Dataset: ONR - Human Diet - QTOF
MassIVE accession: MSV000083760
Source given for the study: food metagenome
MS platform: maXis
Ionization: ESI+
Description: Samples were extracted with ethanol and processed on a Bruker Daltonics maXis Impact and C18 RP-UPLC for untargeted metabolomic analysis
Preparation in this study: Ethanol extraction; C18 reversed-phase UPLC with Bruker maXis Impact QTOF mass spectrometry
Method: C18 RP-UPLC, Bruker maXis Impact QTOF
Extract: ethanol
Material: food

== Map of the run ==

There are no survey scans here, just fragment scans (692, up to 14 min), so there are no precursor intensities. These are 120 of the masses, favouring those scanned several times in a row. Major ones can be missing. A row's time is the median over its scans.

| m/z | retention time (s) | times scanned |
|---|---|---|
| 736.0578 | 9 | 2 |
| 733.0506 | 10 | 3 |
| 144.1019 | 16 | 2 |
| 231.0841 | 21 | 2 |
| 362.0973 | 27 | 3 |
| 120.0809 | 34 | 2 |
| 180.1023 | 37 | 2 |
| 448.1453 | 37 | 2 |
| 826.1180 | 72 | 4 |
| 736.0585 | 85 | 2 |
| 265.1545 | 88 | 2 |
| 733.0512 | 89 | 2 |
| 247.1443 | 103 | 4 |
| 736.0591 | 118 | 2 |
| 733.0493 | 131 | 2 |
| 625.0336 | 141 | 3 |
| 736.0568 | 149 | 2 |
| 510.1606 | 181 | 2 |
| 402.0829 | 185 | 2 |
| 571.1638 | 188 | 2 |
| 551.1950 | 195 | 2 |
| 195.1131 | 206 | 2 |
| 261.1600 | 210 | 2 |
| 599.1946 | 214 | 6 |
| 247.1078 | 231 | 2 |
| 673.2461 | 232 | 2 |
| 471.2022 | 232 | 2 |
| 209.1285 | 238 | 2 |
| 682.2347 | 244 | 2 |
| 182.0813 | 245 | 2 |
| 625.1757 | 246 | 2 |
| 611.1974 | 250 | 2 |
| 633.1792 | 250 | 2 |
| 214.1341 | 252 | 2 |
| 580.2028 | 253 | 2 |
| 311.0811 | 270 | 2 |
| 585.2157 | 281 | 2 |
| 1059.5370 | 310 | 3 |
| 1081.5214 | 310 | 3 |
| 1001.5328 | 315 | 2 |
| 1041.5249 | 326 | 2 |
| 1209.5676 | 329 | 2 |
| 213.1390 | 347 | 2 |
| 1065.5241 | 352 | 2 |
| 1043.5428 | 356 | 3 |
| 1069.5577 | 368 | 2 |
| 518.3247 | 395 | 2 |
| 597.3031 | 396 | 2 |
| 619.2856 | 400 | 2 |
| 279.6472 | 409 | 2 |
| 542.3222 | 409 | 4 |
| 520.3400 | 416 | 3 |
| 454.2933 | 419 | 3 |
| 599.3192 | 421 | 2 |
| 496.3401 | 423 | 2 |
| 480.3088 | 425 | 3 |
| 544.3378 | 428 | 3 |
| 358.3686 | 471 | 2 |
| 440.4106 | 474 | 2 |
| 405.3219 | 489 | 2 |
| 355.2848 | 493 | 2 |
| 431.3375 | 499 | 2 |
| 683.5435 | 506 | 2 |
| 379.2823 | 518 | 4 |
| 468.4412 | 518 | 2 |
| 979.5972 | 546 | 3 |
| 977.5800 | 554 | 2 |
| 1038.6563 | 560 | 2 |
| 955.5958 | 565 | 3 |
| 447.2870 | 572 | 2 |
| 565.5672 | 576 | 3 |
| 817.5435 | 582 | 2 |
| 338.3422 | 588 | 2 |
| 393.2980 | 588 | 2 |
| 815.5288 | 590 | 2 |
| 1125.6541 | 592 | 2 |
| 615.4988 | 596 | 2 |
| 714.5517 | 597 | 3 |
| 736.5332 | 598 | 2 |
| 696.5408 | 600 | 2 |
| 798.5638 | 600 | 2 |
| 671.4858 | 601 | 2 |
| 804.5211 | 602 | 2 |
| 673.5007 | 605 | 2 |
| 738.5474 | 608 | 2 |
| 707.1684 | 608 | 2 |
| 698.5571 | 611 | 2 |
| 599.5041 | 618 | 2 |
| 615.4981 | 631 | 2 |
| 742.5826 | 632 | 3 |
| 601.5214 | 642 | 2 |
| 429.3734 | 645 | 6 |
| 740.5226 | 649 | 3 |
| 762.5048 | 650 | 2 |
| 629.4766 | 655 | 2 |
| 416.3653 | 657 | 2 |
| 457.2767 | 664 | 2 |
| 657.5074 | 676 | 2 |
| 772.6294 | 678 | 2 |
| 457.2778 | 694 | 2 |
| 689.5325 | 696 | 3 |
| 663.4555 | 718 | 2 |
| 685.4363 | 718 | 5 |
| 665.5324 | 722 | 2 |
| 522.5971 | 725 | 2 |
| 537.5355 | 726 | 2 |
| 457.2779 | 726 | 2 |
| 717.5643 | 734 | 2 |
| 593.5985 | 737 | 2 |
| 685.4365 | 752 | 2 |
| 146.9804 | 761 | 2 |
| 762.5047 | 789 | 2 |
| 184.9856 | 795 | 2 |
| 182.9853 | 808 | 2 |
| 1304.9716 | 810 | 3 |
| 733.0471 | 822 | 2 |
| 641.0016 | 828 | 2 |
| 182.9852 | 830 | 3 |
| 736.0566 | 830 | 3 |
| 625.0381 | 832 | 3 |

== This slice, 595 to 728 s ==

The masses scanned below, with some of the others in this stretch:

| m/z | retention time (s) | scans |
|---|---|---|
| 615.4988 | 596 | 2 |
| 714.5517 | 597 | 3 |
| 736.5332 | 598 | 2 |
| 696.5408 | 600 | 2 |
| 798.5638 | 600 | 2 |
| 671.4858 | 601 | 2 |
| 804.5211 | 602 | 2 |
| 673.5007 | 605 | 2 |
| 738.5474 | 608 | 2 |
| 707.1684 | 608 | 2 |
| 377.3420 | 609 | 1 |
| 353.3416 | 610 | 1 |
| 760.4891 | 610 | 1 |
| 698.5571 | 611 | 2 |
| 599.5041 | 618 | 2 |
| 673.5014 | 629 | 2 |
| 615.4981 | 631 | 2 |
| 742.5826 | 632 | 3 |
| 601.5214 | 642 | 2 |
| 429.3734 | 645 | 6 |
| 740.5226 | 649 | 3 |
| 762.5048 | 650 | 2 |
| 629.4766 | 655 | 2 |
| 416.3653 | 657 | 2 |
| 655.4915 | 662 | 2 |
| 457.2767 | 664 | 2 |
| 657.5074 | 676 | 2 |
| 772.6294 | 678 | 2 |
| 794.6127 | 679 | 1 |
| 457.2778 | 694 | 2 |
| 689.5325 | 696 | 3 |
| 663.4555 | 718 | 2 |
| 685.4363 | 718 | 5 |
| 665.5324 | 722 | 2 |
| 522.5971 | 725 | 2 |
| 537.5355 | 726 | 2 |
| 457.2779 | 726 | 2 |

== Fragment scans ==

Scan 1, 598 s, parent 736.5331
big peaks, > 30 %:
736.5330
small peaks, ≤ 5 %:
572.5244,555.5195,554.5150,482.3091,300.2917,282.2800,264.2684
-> Best ion formula, uncertain: C40H75NNaO9+. This scan alone may not settle the call.
Assigned peaks:
  736.5330 = C40H75NNaO9+ precursor
  572.5244 = C34H70NO5+
  554.5150 = C34H68NO4+
  482.3091 = C24H45NNaO7+
  282.2800 = C18H36NO+
  264.2684 = C18H34N+

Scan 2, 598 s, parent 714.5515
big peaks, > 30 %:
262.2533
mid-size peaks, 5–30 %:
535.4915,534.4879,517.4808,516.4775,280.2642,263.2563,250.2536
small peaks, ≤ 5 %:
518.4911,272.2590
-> Tentatively the lipid HexCer 34:2;O3 (C40H75NO9, [M+H]+).
Assigned peaks:
  534.4879 = C34H64NO3+
  516.4775 = C34H62NO2+
  280.2642 = C18H34NO+
  272.2590 = C16H34NO2+
  262.2533 = C18H32N+
  250.2536 = C17H32N+

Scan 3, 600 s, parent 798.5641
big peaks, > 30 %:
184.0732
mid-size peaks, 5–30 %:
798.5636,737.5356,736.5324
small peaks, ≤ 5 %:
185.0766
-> Likely formula C44H80NO9P ([M+H]+, ion C44H81NO9P+). Class: Glycerophospholipids.
Assigned peaks:
  798.5636 = C44H81NO9P+ precursor
  737.5356 = C42H76NO7P+•
  184.0732 = C5H15NO4P+

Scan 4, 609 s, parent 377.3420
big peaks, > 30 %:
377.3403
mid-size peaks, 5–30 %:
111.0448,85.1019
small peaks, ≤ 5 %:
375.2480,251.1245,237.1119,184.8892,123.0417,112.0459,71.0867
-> Likely formula C25H44O2 ([M+H]+, ion C25H45O2+). This scan alone may not settle the call.
Assigned peaks:
  377.3403 = C25H45O2+ precursor
  111.0448 = C6H7O2+
  85.1019 = C6H13+
Structure candidates for C25H44O2 [M+H]+, most likely first:
  4-nonadecoxyphenol, CCCCCCCCCCCCCCCCCCCOc1ccc(O)cc1 (0.26)
  3-nonadecoxyphenol, CCCCCCCCCCCCCCCCCCCOc1cccc(O)c1 (0.13)
  5-Nonadecylresorcinol, CCCCCCCCCCCCCCCCCCCc1cc(O)cc(O)c1 (0.03)
  3-(5-pentyltetradecoxy)phenol, CCCCCCCCCC(CCCCC)CCCCOc1cccc(O)c1 (0.03)
  2-decoxy-5-nonylphenol, CCCCCCCCCCOc1ccc(CCCCCCCCC)cc1O (0.03)
  not listed (0.52)

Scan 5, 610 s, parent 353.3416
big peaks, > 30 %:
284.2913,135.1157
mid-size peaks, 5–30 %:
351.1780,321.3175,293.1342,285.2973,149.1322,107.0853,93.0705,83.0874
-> Composition C23H45O2+; not identified further. This ion alone may not settle the call. Some main peaks are unassigned, so the spectrum may be mixed.

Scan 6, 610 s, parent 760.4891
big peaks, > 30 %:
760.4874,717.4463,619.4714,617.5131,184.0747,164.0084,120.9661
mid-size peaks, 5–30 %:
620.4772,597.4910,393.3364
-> Composition C41H72NNaO8P+; not identified further. Class: Glycerophospholipids.
Assigned peaks:
  760.4874 = C41H72NNaO8P+ precursor
  717.4463 = C39H67NaO8P+ (loss of C2H5N)
  620.4772 = C35H68NNaO4P+
  393.3364 = C25H45O3+
  164.0084 = C2H8NNaO4P+

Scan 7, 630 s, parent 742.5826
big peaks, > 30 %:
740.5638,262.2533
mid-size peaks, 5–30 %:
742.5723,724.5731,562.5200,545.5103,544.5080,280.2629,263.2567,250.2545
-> Composition C42H80NO9+; not identified further.
Assigned peaks:
  724.5731 = C42H78NO8+ (loss of H2O)
  562.5200 = C36H68NO3+
  544.5080 = C36H66NO2+
  262.2533 = C18H32N+

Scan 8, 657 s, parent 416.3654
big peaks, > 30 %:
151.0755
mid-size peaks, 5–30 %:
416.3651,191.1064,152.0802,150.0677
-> Tentative formulas, best first: C24H51NO2P+, score 0.15.

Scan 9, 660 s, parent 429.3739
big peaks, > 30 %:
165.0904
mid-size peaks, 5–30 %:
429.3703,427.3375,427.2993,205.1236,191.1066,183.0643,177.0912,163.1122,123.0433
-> Composition C29H49O2+; not identified further. This scan alone may not settle the call.
Assigned peaks:
  429.3703 = C29H49O2+ precursor
  205.1236 = C13H17O2+
  191.1066 = C12H15O2+
  177.0912 = C11H13O2+
  165.0904 = C10H13O2+
  163.1122 = C11H15O+
  123.0433 = C7H7O2+

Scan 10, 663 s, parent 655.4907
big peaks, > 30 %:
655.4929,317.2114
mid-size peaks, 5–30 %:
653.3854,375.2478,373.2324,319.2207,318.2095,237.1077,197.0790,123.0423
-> Best ion formula, uncertain: C39H68NaO6+.
Assigned peaks:
  655.4929 = C39H68NaO6+ precursor
  317.2114 = C20H29O3+
  197.0790 = C8H14NaO4+
  123.0423 = C5H8NaO2+

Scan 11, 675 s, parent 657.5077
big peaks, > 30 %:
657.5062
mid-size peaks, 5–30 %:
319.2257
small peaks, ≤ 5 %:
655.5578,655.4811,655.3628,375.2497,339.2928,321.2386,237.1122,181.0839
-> Likely formula C39H70O6 ([M+Na]+, ion C39H70NaO6+).

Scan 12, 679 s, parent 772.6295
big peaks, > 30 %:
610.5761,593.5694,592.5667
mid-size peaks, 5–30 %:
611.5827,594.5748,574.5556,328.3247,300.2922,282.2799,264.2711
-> Likely formula C44H85NO9 ([M+H]+, ion C44H86NO9+). Class: Sphingolipids.
Assigned peaks:
  610.5761 = C38H76NO4+
  592.5667 = C38H74NO3+
  574.5556 = C38H72NO2+
  282.2799 = C18H36NO+

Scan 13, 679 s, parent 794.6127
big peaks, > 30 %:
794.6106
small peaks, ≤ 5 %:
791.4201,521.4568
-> Appears at about the same time as scan 12, and together they fit one molecule, C44H85NO9, as [M+H]+ there and [M+Na]+ here. Tentatively the lipid HexCer 38:1;O3 (C44H85NO9, [M+Na]+). This ion alone may not settle the call.
Assigned peaks:
  794.6106 = C44H85NNaO9+ precursor
  521.4568 = C33H61O4+

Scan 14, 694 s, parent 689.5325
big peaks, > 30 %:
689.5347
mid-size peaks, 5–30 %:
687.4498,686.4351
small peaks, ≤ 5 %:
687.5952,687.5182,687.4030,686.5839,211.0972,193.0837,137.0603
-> Low-mass fragments fit 137.0603 C8H9O2+.

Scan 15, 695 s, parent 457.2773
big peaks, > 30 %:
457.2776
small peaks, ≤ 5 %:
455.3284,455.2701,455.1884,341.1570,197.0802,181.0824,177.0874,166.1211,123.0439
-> Best ion formula, uncertain: C22H42NaO8+. This scan alone may not settle the call.

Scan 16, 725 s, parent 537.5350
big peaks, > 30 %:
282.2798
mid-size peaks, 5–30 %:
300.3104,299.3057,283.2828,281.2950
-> Tentatively N-[2-(hexadecanoylamino)ethyl]hexadecanamide, CCCCCCCCCCCCCCCC(=O)NCCNC(=O)CCCCCCCCCCCCCCC or a related isomer (C34H68N2O2, [M+H]+). Class: Fatty Acyls.
Assigned peaks:
  299.3057 = C18H39N2O+
  282.2798 = C18H36NO+
  281.2950 = C18H37N2+

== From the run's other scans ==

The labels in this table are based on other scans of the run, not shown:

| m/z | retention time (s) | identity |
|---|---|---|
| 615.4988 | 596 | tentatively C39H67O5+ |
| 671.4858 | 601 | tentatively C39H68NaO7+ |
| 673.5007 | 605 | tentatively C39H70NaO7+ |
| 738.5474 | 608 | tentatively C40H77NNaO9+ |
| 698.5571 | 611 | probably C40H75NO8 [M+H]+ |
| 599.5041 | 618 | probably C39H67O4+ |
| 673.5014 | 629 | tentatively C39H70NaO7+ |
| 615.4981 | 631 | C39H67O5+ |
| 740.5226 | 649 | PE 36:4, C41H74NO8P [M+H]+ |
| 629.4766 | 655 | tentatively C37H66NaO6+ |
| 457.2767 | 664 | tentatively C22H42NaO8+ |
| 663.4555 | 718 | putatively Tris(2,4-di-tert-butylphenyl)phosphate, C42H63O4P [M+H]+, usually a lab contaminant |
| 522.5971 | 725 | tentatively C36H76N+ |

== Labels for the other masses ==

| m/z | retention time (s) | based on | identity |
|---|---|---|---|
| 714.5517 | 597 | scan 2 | tentatively HexCer 34:2;O3, C40H75NO9 [M+H]+ |
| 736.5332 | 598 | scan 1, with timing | probably [M+Na]+ of the molecule that gives 714.5517 (tentatively HexCer 34:2;O3) |
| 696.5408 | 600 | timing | probably [M+H-H2O]+ of the molecule that gives 714.5517 (tentatively HexCer 34:2;O3) |
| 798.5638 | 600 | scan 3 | probably C44H80NO9P [M+H]+ |
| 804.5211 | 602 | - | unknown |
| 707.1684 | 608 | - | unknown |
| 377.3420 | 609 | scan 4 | probably C25H44O2 [M+H]+ |
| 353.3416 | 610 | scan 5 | probably C23H45O2+ (the spectrum may be mixed) |
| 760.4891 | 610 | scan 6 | C41H72NNaO8P+ |
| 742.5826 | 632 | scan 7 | C42H80NO9+ |
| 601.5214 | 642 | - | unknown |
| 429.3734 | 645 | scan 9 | probably C29H49O2+ |
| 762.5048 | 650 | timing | probably [M+Na]+ of the molecule that gives 740.5226 (PE 36:4) |
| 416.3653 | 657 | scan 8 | unknown |
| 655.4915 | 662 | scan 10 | tentatively C39H68NaO6+ |
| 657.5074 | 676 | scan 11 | probably C39H70O6 [M+Na]+ |
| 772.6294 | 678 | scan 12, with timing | probably [M+H]+ of the molecule that gives 794.6127 (tentatively HexCer 38:1;O3) |
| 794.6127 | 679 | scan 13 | tentatively HexCer 38:1;O3, C44H85NO9 [M+Na]+ |
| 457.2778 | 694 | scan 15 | tentatively C22H42NaO8+ |
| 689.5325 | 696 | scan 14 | unknown |
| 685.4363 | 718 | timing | probably [M+Na]+ of the molecule that gives 663.4555 (putatively Tris(2,4-di-tert-butylphenyl)phosphate), usually a lab contaminant |
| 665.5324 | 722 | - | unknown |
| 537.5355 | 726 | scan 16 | tentatively N-[2-(hexadecanoylamino)ethyl]hexadecanamide or an isomer, C34H68N2O2 [M+H]+, usually a lab contaminant |
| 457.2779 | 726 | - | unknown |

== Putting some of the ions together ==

- At 597 s, 3 masses probably come from one molecule, tentatively HexCer 34:2;O3 (C40H75NO9): 714.5517 [M+H]+, 736.5332 [M+Na]+ and 696.5408 [M+H-H2O]+.
- At 649 s, 2 masses probably come from one molecule, PE 36:4 (C41H74NO8P): 740.5226 [M+H]+ and 762.5048 [M+Na]+.
- At 679 s, 2 masses probably come from one molecule, tentatively HexCer 38:1;O3 (C44H85NO9): 794.6127 [M+Na]+ and 772.6294 [M+H]+.
- At 718 s, 2 masses probably come from one molecule, putatively Tris(2,4-di-tert-butylphenyl)phosphate (C42H63O4P), usually a lab contaminant: 663.4555 [M+H]+ and 685.4363 [M+Na]+.